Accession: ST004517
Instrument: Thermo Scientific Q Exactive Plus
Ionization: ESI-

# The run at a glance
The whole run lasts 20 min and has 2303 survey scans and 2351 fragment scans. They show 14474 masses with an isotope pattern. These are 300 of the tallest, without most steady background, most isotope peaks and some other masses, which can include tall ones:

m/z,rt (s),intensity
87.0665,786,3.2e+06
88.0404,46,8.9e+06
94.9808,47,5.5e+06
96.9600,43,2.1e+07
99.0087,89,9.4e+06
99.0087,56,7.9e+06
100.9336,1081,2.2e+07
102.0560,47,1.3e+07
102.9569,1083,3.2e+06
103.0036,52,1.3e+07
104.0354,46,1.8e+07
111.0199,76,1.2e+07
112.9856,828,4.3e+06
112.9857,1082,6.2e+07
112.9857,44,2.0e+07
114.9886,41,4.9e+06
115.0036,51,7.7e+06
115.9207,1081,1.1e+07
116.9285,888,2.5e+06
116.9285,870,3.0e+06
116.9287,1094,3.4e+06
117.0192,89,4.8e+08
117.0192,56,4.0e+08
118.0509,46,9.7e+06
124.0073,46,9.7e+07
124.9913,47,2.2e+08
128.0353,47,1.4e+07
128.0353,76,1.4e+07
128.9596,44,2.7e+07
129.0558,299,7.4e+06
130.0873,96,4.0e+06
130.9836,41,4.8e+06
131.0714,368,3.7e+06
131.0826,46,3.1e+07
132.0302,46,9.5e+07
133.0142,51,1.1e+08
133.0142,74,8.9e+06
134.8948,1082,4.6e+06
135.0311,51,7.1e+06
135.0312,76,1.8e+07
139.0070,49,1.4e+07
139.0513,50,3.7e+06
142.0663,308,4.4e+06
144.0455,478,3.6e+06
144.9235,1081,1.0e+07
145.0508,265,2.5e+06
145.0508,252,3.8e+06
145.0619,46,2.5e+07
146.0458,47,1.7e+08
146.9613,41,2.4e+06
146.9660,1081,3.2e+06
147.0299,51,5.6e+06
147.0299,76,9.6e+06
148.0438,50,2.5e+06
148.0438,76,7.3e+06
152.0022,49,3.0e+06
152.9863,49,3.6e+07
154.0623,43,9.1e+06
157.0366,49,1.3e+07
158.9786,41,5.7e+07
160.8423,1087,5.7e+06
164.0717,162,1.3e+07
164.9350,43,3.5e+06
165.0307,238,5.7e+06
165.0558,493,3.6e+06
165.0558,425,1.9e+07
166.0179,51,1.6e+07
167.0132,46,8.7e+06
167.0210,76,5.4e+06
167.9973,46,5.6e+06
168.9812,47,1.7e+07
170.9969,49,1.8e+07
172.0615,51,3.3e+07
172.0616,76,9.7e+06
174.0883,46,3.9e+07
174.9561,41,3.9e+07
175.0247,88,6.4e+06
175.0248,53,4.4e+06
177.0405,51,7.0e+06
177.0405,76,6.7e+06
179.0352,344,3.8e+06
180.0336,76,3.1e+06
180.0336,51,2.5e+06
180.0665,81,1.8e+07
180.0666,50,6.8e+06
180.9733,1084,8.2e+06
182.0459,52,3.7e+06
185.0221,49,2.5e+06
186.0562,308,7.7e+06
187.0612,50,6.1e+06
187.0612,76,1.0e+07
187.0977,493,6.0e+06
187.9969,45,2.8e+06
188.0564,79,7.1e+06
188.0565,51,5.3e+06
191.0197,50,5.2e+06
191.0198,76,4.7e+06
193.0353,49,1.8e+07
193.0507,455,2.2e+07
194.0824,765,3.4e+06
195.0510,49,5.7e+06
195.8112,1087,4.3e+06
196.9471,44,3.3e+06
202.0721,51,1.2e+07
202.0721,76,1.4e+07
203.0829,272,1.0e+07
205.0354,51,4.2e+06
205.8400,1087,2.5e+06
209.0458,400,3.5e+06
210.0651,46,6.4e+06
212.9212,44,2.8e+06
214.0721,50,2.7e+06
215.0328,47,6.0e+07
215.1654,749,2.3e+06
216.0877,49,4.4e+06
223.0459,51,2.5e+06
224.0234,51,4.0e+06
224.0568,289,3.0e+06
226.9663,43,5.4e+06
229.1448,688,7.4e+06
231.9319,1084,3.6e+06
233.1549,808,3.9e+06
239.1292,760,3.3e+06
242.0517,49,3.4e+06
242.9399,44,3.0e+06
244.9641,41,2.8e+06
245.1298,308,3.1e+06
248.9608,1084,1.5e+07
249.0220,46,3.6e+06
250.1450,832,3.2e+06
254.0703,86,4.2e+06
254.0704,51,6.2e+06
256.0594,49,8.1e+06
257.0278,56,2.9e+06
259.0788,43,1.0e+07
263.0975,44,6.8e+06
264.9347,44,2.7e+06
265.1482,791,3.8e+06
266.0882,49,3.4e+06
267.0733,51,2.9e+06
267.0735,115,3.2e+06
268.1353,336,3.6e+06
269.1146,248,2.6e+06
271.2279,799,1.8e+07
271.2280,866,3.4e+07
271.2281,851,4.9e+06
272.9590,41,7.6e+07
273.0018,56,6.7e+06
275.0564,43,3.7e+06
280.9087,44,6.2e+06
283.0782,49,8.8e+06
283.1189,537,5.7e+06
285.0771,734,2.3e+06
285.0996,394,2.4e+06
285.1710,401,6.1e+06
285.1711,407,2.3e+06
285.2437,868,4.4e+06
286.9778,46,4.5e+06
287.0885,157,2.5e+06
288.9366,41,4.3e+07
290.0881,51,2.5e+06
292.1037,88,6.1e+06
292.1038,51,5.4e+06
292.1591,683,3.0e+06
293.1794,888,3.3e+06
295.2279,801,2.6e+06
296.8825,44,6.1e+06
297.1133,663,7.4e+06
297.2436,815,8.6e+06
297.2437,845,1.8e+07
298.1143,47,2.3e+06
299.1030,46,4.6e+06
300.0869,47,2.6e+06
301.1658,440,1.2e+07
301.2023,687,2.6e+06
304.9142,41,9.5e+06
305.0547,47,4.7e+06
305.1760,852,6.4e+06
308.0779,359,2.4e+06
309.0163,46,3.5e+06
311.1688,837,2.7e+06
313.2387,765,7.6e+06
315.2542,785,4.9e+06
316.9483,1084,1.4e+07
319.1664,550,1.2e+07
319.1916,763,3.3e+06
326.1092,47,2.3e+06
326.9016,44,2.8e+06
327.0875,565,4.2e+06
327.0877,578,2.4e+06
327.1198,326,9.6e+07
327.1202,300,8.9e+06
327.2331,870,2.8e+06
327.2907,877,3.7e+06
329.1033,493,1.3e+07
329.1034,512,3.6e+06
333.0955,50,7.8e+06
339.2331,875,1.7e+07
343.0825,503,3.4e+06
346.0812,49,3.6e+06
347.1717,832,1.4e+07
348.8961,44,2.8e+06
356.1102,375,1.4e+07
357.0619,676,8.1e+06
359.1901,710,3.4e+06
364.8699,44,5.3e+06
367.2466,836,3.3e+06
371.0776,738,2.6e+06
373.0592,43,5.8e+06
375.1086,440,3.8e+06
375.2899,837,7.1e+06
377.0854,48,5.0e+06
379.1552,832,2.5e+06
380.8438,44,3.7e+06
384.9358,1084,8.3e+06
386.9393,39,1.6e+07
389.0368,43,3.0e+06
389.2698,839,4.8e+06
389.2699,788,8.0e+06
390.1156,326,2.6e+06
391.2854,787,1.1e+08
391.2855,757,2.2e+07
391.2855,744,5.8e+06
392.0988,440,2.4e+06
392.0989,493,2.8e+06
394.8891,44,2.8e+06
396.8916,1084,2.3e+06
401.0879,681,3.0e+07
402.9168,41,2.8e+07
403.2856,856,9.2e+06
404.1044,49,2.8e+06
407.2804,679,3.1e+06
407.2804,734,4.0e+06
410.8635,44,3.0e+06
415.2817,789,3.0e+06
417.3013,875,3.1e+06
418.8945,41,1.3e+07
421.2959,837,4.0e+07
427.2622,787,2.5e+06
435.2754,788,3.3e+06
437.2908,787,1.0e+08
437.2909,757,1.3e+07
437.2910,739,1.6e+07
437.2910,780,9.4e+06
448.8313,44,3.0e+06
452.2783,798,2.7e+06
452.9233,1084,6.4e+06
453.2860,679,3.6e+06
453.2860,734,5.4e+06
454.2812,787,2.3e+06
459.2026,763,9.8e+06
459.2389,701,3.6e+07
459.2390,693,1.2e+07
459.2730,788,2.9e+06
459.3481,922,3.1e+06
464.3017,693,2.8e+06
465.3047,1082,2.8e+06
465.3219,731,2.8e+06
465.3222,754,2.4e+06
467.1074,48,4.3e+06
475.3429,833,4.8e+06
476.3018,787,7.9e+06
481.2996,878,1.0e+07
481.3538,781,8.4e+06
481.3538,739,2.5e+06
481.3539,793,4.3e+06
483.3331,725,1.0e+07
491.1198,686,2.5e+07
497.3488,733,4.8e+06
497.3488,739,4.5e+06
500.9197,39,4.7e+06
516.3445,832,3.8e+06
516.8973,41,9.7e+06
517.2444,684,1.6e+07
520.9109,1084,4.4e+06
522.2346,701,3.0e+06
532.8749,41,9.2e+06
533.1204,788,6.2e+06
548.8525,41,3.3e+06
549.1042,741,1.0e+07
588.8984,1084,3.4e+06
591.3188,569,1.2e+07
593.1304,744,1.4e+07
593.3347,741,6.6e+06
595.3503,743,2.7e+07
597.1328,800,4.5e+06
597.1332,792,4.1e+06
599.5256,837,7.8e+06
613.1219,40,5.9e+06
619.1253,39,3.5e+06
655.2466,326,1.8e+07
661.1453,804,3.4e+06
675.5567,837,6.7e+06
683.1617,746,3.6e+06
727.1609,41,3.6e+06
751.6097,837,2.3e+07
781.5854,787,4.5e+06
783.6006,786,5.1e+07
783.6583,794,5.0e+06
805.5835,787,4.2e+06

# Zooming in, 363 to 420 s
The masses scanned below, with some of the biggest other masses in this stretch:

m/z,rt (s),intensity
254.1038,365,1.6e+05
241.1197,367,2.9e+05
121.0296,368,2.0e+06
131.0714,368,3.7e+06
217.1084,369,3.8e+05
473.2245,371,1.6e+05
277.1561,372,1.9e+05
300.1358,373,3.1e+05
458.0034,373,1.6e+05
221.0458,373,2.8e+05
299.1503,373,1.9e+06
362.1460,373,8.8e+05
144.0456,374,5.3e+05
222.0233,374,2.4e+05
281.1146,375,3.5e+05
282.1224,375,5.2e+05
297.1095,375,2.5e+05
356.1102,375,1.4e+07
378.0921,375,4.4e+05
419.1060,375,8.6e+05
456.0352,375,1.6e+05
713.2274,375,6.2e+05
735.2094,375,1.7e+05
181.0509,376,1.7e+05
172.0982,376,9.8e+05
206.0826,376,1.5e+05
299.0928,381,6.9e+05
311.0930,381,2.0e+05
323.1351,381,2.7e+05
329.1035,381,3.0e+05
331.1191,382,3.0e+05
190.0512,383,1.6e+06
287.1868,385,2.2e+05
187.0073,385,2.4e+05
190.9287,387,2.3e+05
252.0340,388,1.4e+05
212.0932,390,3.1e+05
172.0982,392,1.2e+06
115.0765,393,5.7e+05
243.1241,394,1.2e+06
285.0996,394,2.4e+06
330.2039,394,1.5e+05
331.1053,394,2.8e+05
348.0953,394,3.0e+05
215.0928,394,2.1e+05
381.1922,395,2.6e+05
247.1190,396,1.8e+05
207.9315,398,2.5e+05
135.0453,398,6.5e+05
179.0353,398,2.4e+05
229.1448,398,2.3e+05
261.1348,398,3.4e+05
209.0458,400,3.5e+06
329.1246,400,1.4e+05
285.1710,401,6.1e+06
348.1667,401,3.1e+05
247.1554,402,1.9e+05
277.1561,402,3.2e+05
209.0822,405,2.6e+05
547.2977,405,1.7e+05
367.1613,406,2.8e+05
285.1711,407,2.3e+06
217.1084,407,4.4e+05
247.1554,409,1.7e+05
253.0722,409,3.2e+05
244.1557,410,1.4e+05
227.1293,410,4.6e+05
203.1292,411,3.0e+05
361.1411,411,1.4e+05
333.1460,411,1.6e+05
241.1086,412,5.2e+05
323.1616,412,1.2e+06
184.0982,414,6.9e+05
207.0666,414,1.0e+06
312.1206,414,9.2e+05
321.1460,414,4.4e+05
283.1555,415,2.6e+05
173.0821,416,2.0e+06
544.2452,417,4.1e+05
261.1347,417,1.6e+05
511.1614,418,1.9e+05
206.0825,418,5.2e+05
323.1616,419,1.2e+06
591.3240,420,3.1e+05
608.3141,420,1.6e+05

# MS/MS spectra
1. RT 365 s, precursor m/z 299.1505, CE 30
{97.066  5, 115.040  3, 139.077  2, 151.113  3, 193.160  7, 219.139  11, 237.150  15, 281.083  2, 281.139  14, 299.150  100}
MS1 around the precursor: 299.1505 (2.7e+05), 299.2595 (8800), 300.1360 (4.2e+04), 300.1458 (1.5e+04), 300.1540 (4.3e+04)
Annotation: Ion C15H23O6-, likely [M-H]- of C15H24O6; structure open. Confidence 0.95.
Assigned peaks:
97.066 C6H9O-
115.040 C5H7O3-
139.077 C8H11O2-
151.113 C10H15O-
193.160 C13H21O-
219.139 C14H19O2-
237.150 C14H21O3-
281.139 C15H21O5-
299.150 precursor
Ranked candidates for C15H24O6 [M-H]-:
3-[3,5-bis(2-carboxyethyl)cyclohexyl]propanoic acid, O=C(O)CCC1CC(CCC(=O)O)CC(CCC(=O)O)C1: 0.07
CC(O)C1CC(=O)C(CCCCCCC(=O)O)C1C(=O)O: 0.04
other: 0.89

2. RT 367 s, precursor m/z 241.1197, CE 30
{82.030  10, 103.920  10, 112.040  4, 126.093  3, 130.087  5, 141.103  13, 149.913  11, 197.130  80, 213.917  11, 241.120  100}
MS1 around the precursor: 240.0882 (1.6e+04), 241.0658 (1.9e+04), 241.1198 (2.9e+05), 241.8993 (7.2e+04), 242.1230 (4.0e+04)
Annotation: Ion C11H17N2O4-, likely [M-H]- of C11H18N2O4; structure open. Confidence 0.96. Class: Carboxylic acids and derivatives.
Assigned peaks:
82.030 C4H4NO-
112.040 C5H6NO2-
126.093 C7H12NO-
130.087 C6H12NO2-
141.103 C7H13N2O-
197.130 C10H17N2O2-
241.120 precursor
Ranked candidates for C11H18N2O4 [M-H]-:
Pyroglutamylleucine, CC(C)CC(NC(=O)C1CCC(=O)N1)C(=O)O: 0.41
PyroglutamylIsoleucine, CCC(C)C(NC(=O)C1CCC(=O)N1)C(=O)O: 0.28
2-[(5-oxopyrrolidine-2-carbonyl)amino]hexanoic acid, CCCCC(NC(=O)C1CCC(=O)N1)C(=O)O: 0.05
other: 0.26

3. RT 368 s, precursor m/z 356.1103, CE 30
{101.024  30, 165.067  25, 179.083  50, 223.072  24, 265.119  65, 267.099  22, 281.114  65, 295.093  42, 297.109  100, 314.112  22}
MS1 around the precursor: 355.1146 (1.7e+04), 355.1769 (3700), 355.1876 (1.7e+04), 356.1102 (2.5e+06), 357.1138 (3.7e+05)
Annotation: Formula only (level 4): C14H19N3O8, [M-H]-.
Assigned peaks:
101.024 C4H5O3-
165.067 C8H9N2O2-
179.083 C9H11N2O2-
223.072 C10H11N2O4-
265.119 C13H17N2O4-
267.099 C12H15N2O5-
281.114 C13H17N2O5-
295.093 C13H15N2O6-
297.109 C13H17N2O6-
314.112 C13H18N2O7-•

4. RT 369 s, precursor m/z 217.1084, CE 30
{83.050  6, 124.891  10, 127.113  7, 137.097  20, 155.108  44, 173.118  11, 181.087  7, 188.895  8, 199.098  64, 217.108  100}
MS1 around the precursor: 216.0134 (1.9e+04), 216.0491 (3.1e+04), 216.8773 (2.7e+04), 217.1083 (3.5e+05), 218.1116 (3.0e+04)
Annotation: The ion is C10H17O5-. Confidence 1.00.
Assigned peaks:
83.050 C5H7O-
127.113 C8H15O-
137.097 C9H13O-
155.108 C9H15O2-
173.118 C9H17O3-
181.087 C10H13O3-
199.098 C10H15O4-
217.108 precursor

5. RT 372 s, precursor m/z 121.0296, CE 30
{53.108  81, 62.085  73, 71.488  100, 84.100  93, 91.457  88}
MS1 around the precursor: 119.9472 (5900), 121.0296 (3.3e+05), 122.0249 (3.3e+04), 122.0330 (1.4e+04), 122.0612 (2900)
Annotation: Tentative composition C7H5O2-. May be an in-source fragment. Much of the strong signal is not assigned to this ion.

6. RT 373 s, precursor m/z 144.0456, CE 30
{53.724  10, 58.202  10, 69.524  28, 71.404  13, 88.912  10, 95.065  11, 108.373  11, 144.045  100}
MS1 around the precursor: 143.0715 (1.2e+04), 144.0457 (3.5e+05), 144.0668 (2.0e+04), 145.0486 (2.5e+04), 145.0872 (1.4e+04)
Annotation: Tentative composition C9H6NO-. Another ion of the same compound would help confirm this.

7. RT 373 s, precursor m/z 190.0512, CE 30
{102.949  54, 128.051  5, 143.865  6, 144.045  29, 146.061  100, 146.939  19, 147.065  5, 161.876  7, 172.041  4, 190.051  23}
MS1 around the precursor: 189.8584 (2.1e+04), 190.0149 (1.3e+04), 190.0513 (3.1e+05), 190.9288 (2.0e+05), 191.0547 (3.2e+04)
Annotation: The ion is C10H8NO3-. Confidence 1.00. Class: Indoles and derivatives.
Assigned peaks:
128.051 C9H6N-
144.045 C9H6NO-
146.061 C9H8NO-
172.041 C10H6NO2-
190.051 precursor

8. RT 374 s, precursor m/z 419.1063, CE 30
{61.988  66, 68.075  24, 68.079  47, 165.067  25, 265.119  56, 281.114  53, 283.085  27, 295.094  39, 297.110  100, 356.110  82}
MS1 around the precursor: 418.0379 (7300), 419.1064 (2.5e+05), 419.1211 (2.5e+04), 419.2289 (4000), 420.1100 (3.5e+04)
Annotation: Elutes with scan 3, and the two masses fit one molecule, C14H19N3O8, as [M-H]- there and [M+NO3]- here. Without that clue: Not annotated.

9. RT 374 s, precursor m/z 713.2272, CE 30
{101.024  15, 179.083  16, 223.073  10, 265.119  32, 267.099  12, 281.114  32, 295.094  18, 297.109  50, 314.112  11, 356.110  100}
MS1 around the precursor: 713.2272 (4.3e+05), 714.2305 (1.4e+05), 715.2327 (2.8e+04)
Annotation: Appears at about the same time as scan 3, and together they fit one molecule, C14H19N3O8, as [M-H]- there and [2M-H]- here. Without that clue: Possibly a dimer of the ion at 356.110.

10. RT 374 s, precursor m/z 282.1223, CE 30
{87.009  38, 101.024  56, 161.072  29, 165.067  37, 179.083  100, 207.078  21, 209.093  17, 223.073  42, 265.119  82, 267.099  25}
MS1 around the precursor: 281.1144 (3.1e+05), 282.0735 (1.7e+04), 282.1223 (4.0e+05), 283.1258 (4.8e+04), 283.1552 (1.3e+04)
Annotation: Not annotated.

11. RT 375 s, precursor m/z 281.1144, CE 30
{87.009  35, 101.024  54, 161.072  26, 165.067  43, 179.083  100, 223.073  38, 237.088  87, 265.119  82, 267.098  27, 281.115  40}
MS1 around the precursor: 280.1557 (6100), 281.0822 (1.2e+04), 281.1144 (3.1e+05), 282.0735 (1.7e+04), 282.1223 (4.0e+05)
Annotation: Comes out with scan 3, which has this ion among its fragments, so it may be a piece broken off in the ion source. Going by this scan only: Tentative composition C13H17N2O5-. Confidence 0.87.
Assigned peaks:
87.009 C3H3O3-
101.024 C4H5O3-
161.072 C9H9N2O-
165.067 C8H9N2O2-
179.083 C9H11N2O2-
223.073 C10H11N2O4-
237.088 C11H13N2O4-
267.098 C12H15N2O5-
281.115 precursor

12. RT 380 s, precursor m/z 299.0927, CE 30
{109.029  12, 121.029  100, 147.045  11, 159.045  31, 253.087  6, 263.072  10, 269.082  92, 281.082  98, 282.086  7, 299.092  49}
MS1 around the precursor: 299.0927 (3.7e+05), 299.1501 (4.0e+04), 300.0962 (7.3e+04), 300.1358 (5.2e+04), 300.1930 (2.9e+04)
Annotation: The ion is C17H15O5-. Confidence 1.00.
Assigned peaks:
109.029 C6H5O2-
121.029 C7H5O2-
147.045 C9H7O2-
159.045 C10H7O2-
253.087 C16H13O3-
269.082 C16H13O4-
281.082 C17H13O4-
299.092 precursor

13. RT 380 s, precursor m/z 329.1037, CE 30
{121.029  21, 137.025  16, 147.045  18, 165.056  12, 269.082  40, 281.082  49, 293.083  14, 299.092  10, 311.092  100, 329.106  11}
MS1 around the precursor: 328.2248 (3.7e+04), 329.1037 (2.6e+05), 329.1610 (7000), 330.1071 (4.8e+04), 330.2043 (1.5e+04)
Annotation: The ion is C18H17O6-. Confidence 1.00.
Assigned peaks:
121.029 C7H5O2-
137.025 C7H5O3-
147.045 C9H7O2-
165.056 C9H9O3-
269.082 C16H13O4-
281.082 C17H13O4-
299.092 C17H15O5-
311.092 C18H15O5-
329.106 precursor

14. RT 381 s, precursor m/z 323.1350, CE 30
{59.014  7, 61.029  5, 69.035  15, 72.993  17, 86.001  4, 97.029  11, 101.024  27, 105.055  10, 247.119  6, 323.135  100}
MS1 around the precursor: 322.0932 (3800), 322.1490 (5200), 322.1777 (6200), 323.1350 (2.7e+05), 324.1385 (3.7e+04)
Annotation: The ion is C13H23O9-. Confidence 0.99.
Assigned peaks:
59.014 C2H3O2-
61.029 C2H5O2-
69.035 C4H5O-
72.993 C2HO3-
97.029 C5H5O2-
101.024 C4H5O3-
105.055 C4H9O3-
247.119 C11H19O6-
323.135 precursor

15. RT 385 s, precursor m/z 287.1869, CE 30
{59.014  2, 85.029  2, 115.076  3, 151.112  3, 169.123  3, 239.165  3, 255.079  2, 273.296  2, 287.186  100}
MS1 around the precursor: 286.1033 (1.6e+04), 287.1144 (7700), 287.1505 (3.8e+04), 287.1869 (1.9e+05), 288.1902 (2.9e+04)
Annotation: The ion is C15H27O5-. Confidence 0.93.
Assigned peaks:
59.014 C2H3O2-
85.029 C4H5O2-
115.076 C6H11O2-
151.112 C10H15O-
169.123 C10H17O2-
239.165 C14H23O3-
287.186 precursor

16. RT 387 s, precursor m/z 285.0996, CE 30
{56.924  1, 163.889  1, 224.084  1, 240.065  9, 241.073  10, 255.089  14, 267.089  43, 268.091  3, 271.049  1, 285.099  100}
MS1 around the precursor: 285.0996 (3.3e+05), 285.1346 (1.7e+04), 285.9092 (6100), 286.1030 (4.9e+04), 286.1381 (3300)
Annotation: Ion C14H13N4O3-, likely [M-H]- of C14H14N4O3; structure open. Confidence 0.99.
Assigned peaks:
240.065 C12H8N4O2-•
241.073 C12H9N4O2-
255.089 C13H11N4O2-
267.089 C14H11N4O2-
285.099 precursor
Ranked candidates for C14H14N4O3 [M-H]-:
10-(2-hydroxyethyl)-7,8-dimethylbenzo[g]pteridine-2,4-dione, Cc1cc2nc3c(=O)[nH]c(=O)nc-3n(CCO)c2cc1C: 0.48
O=c1[nH]c(O)cc2nn(-c3ccccc3)c(NCCO)c12: 0.04
other: 0.48

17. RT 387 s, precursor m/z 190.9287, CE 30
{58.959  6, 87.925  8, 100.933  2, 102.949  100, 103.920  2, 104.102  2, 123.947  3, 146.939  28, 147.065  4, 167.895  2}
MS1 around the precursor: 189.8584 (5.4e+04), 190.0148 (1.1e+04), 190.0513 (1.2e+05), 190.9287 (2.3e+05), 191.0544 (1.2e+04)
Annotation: Likely inorganic or metal-containing ion. Confidence 0.80.

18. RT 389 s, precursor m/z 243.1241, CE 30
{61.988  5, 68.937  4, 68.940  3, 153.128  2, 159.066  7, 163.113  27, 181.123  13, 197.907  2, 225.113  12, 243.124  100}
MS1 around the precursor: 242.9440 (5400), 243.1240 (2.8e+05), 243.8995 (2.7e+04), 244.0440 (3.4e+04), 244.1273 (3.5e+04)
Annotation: The ion is C12H19O5-. Confidence 1.00.
Assigned peaks:
153.128 C10H17O-
159.066 C7H11O4-
163.113 C11H15O-
181.123 C11H17O2-
225.113 C12H17O4-
243.124 precursor

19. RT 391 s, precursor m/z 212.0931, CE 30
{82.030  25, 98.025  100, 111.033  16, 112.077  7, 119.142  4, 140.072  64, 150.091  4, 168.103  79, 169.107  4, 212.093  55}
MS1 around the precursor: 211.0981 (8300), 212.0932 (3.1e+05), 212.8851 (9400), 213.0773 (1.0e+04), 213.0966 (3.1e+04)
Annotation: The ion is C10H14NO4-. Confidence 1.00. Class: Carboxylic acids and derivatives.
Assigned peaks:
82.030 C4H4NO-
98.025 C4H4NO2-
111.033 C5H5NO2-•
112.077 C6H10NO-
140.072 C7H10NO2-
168.103 C9H14NO2-
212.093 precursor

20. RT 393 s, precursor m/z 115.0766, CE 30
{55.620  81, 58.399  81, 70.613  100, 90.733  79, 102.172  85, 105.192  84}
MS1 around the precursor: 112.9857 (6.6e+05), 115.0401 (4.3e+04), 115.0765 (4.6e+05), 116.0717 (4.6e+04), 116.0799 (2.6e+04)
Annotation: Tentative composition C6H11O2-. May be an in-source fragment. Much of the strong signal is not assigned to this ion.

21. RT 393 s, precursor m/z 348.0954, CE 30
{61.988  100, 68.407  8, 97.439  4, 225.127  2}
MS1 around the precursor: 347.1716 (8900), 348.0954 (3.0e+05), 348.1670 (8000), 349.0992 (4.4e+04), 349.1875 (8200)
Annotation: Appears at about the same time as scan 16, and together they fit one molecule, C14H14N4O3, as [M-H]- there and [M+NO3]- here. That would make the ion C14H14N5O6-.

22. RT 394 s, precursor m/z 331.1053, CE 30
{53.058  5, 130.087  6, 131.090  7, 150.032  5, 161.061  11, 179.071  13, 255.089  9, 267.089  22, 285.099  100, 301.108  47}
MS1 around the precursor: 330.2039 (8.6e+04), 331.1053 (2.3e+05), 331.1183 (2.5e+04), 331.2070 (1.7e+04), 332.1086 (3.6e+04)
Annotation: Appears at about the same time as scan 16, and together they fit one molecule, C14H14N4O3, as [M-H]- there and [M+HCOO]- here. That would make the ion C15H15N4O5-.
Assigned peaks:
161.061 C10H9O2-
179.071 C10H11O3-
255.089 C13H11N4O2-
267.089 C14H11N4O2-
285.099 C14H13N4O3-

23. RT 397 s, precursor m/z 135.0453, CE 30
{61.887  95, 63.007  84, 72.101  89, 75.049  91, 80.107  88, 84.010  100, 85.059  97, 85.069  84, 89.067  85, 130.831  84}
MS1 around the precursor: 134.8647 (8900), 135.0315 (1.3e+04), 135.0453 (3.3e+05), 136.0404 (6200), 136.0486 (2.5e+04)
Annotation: Tentative composition C8H7O2-. Much of the strong signal is not assigned to this ion.

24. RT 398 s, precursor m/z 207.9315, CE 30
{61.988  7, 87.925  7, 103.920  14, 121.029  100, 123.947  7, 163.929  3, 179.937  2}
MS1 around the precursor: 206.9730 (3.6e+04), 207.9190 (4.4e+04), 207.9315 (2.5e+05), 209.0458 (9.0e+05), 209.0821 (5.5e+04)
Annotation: Likely inorganic or metal-containing ion. Confidence 0.80.

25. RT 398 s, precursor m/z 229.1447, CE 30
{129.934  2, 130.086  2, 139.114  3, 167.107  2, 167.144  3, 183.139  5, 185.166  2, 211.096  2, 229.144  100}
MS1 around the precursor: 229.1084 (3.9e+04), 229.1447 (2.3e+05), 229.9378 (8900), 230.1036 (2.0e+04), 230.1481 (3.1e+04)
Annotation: The ion is C12H21O4-. Confidence 1.00.
Assigned peaks:
139.114 C9H15O-
167.107 C10H15O2-
167.144 C11H19O-
183.139 C11H19O2-
229.144 precursor

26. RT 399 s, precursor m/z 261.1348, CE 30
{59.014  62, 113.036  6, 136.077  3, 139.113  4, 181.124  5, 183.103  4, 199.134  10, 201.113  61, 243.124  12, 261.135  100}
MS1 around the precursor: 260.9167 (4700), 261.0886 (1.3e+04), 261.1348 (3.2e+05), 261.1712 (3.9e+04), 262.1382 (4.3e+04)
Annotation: The ion is C12H21O6-. Confidence 1.00.
Assigned peaks:
59.014 C2H3O2-
139.113 C9H15O-
181.124 C11H17O2-
183.103 C10H15O3-
199.134 C11H19O3-
201.113 C10H17O4-
243.124 C12H19O5-
261.135 precursor

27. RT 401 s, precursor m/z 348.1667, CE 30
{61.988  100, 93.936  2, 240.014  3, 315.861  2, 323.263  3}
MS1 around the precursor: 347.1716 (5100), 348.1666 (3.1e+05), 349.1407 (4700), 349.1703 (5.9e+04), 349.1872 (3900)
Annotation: Tentative composition C15H26NO8-. Confidence 0.89.

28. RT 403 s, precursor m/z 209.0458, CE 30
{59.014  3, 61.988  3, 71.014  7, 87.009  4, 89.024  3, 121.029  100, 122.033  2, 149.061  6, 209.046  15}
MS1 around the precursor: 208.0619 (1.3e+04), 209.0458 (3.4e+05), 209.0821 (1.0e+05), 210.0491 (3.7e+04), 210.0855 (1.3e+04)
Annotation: The ion is C10H9O5-. Confidence 0.99. Class: Benzene and substituted derivatives.
Assigned peaks:
71.014 C3H3O2-
87.009 C3H3O3-
121.029 C7H5O2-
209.046 precursor

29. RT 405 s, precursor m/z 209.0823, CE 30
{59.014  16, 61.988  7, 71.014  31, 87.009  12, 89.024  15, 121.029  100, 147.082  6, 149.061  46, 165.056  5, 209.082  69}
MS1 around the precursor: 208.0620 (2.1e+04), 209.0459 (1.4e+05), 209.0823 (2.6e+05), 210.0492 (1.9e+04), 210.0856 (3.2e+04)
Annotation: The ion is C11H13O4-. Confidence 0.98.
Assigned peaks:
59.014 C2H3O2-
71.014 C3H3O2-
87.009 C3H3O3-
89.024 C3H5O3-
121.029 C7H5O2-
147.082 C10H11O-
149.061 C9H9O2-
165.056 C9H9O3-
209.082 precursor

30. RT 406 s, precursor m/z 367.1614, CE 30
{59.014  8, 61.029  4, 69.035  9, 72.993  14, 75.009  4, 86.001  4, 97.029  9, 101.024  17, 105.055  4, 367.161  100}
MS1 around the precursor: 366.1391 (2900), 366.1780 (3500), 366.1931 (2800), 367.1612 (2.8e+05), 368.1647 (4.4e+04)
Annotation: The ion is C15H27O10-. Confidence 0.99.
Assigned peaks:
59.014 C2H3O2-
61.029 C2H5O2-
69.035 C4H5O-
72.993 C2HO3-
75.009 C2H3O3-
97.029 C5H5O2-
101.024 C4H5O3-
105.055 C4H9O3-
367.161 precursor

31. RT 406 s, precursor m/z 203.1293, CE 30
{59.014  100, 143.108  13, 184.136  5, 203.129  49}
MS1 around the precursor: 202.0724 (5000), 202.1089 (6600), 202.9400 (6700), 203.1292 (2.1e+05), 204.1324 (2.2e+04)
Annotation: The ion is C10H19O4-. Confidence 0.98.
Assigned peaks:
59.014 C2H3O2-
143.108 C8H15O2-
203.129 precursor

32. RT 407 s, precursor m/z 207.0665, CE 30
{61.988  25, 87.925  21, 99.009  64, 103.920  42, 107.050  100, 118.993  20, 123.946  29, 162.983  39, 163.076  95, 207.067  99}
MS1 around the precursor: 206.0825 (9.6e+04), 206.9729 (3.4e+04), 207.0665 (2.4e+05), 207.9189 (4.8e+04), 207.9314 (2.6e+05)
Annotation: The ion is C11H11O4-. Confidence 1.00.
Assigned peaks:
99.009 C4H3O3-
107.050 C7H7O-
163.076 C10H11O2-
207.067 precursor

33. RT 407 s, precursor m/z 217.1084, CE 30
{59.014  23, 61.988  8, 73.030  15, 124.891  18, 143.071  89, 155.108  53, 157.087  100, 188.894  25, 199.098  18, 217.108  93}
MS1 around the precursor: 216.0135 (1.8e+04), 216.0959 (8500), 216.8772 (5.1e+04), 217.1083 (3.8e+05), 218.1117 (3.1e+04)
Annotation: The ion is C10H17O5-. Confidence 1.00.
Assigned peaks:
59.014 C2H3O2-
73.030 C3H5O2-
143.071 C7H11O3-
155.108 C9H15O2-
157.087 C8H13O3-
199.098 C10H15O4-
217.108 precursor

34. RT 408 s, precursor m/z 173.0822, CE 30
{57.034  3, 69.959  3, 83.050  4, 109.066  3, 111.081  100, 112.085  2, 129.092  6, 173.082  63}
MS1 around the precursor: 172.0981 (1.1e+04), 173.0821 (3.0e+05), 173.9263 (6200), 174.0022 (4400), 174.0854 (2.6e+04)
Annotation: Neutral formula C8H14O4 ([M-H]-); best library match Suberic acid, SMILES O=C(O)CCCCCCC(=O)O. (Lipids and lipid-like molecules / Fatty Acyls).
Assigned peaks:
57.034 C3H5O-
83.050 C5H7O-
109.066 C7H9O-
111.081 C7H11O-
129.092 C7H13O2-
173.082 precursor

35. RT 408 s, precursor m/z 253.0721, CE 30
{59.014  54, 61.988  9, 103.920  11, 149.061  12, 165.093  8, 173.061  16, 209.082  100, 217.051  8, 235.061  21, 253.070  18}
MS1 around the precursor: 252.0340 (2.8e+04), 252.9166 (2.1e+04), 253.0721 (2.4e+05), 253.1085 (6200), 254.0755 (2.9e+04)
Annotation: The ion is C12H13O6-. Confidence 1.00. Class: Phenylpropanoic acids.
Assigned peaks:
59.014 C2H3O2-
149.061 C9H9O2-
165.093 C10H13O2-
173.061 C11H9O2-
209.082 C11H13O4-
217.051 C12H9O4-
235.061 C12H11O5-
253.070 precursor

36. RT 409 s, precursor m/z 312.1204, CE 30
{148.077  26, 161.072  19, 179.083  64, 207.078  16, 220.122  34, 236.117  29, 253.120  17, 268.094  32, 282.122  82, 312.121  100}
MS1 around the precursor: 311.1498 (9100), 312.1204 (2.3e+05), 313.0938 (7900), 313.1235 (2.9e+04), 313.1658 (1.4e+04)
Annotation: Tentative composition C13H18N3O6-. Another ion of the same compound would help confirm this. Confidence 0.58.
Assigned peaks:
148.077 C9H10NO-
161.072 C9H9N2O-
179.083 C9H11N2O2-
207.078 C10H11N2O3-
220.122 C12H16N2O2-•
236.117 C12H16N2O3-•
268.094 C11H14N3O5-
312.121 precursor

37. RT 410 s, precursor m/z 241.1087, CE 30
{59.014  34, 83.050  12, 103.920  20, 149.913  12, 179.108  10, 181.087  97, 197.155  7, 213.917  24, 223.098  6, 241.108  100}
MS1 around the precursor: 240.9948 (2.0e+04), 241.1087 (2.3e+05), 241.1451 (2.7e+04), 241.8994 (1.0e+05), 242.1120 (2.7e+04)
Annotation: The ion is C12H17O5-. Confidence 1.00.
Assigned peaks:
59.014 C2H3O2-
83.050 C5H7O-
179.108 C11H15O2-
181.087 C10H13O3-
223.098 C12H15O4-
241.108 precursor

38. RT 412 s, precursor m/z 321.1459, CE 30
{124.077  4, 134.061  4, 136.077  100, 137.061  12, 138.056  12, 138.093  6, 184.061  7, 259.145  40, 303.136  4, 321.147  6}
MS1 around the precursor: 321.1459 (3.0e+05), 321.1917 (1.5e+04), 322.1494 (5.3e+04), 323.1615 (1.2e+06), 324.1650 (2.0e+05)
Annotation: Ion C16H21N2O5-, likely [M-H]- of C16H22N2O5; structure open. Confidence 0.87.
Assigned peaks:
124.077 C7H10NO-
136.077 C8H10NO-
137.061 C8H9O2-
138.056 C7H8NO2-
138.093 C8H12NO-
184.061 C8H10NO4-
259.145 C15H19N2O2-
321.147 precursor

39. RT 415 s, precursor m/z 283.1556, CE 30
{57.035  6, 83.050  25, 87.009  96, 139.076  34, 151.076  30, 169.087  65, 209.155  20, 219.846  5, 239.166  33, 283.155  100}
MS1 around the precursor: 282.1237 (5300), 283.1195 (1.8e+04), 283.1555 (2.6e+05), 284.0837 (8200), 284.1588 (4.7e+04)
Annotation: Ion C15H23O5-, likely [M-H]- of C15H24O5; structure open. Confidence 0.94.
Assigned peaks:
57.035 C3H5O-
83.050 C5H7O-
87.009 C3H3O3-
139.076 C8H11O2-
151.076 C9H11O2-
169.087 C9H13O3-
209.155 C13H21O2-
239.166 C14H23O3-
283.155 precursor
Ranked candidates for C15H24O5 [M-H]-:
Dihydroartemisinin, CC1CCC2C(C)C(O)OC3OC4(C)CCC1C32OO4: 0.22
other: 0.78

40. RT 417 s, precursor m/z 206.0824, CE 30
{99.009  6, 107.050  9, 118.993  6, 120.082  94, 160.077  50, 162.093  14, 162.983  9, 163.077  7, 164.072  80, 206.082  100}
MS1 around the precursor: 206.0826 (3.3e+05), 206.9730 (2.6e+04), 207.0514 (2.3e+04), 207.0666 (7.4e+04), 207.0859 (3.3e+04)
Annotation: The ion is C11H12NO3-. Confidence 1.00.
Assigned peaks:
99.009 C4H3O3-
107.050 C7H7O-
120.082 C8H10N-
160.077 C10H10NO-
162.093 C10H12NO-
163.077 C10H11O2-
164.072 C9H10NO2-
206.082 precursor

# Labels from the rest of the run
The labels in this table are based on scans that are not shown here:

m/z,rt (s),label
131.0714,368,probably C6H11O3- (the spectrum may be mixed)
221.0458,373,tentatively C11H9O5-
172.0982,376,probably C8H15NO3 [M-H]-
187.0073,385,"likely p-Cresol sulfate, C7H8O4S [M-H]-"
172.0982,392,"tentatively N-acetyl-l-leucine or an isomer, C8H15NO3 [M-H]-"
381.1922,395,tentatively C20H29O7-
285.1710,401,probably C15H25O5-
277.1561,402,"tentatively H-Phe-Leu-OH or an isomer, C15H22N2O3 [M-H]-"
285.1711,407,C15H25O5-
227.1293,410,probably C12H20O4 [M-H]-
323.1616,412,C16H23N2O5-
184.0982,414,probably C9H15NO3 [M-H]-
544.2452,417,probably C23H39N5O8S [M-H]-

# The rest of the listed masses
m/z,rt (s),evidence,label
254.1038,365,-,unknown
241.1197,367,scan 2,probably C11H18N2O4 [M-H]-
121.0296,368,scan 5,tentatively C7H5O2- (the spectrum may be mixed)
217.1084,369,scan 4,C10H17O5-
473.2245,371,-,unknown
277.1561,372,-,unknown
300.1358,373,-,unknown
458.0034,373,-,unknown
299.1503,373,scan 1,probably C15H24O6 [M-H]-
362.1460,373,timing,probably [M+NO3]- of the molecule that gives 299.1503 (C15H24O6)
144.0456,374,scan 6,tentatively C9H6NO-
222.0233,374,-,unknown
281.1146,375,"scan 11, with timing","C13H17N2O5-, probably an in-source fragment of the molecule that gives 356.1102 (C14H19N3O8)"
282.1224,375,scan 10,unknown
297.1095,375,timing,probably an in-source fragment of the molecule that gives 356.1102 (C14H19N3O8)
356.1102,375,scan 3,probably C14H19N3O8 [M-H]-
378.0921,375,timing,probably [M+Na-2H]- of the molecule that gives 356.1102 (C14H19N3O8)
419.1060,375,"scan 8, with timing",probably [M+NO3]- of the molecule that gives 356.1102 (C14H19N3O8)
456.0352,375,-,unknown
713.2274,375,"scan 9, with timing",probably [2M-H]- of the molecule that gives 356.1102 (C14H19N3O8)
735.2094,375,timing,probably [2M+Na-2H]- of the molecule that gives 356.1102 (C14H19N3O8)
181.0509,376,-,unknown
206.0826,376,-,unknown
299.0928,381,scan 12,C17H15O5-
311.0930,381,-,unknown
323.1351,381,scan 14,C13H23O9-
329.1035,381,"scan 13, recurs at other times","C18H17O6- (perhaps background, or a peak's tail)"
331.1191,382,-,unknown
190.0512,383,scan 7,C10H8NO3-
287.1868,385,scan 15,C15H27O5-
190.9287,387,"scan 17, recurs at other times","probably an inorganic or metal-containing ion (perhaps background, or a peak's tail)"
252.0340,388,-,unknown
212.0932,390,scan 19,C10H14NO4-
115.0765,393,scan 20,tentatively C6H11O2- (the spectrum may be mixed)
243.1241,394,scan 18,C12H19O5-
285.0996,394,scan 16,probably C14H14N4O3 [M-H]-
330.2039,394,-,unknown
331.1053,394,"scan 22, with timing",probably [M+HCOO]- of the molecule that gives 285.0996 (C14H14N4O3)
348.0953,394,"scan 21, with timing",probably [M+NO3]- of the molecule that gives 285.0996 (C14H14N4O3)
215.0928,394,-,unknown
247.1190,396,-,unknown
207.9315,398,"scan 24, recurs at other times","probably an inorganic or metal-containing ion (perhaps background, or a peak's tail)"
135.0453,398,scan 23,tentatively C8H7O2- (the spectrum may be mixed)
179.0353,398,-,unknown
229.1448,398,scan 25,C12H21O4-
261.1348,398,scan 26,C12H21O6-
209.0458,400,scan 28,C10H9O5-
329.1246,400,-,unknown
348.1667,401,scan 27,tentatively C15H26NO8-
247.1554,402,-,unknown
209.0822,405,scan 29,C11H13O4-
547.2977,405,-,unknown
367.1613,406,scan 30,C15H27O10-
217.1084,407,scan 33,C10H17O5-
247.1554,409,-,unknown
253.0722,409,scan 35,C12H13O6-
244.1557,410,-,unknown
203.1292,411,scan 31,C10H19O4-
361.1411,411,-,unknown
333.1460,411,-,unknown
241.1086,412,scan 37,C12H17O5-
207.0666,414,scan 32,C11H11O4-
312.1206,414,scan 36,tentatively C13H18N3O6-
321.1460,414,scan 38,probably C16H22N2O5 [M-H]-
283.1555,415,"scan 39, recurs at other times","probably C15H24O5 [M-H]- (perhaps background, or a peak's tail)"
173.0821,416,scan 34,"putatively Suberic acid, C8H14O4 [M-H]-"
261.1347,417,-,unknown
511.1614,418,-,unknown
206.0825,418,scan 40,C11H12NO3-
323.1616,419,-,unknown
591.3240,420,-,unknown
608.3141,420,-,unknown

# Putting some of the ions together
- At 373 s, 2 masses probably come from one molecule, C15H24O6: 299.1503 [M-H]- and 362.1460 [M+NO3]-.
- At 375 s, 7 masses probably come from one molecule, C14H19N3O8: 356.1102 [M-H]-, 419.1060 [M+NO3]-, 378.0921 [M+Na-2H]-, 713.2274 [2M-H]-, 735.2094 [2M+Na-2H]-, 281.1146 fragment and 297.1095 fragment.
- At 394 s, 3 masses probably come from one molecule, C14H14N4O3: 285.0996 [M-H]-, 331.1053 [M+HCOO]- and 348.0953 [M+NO3]-.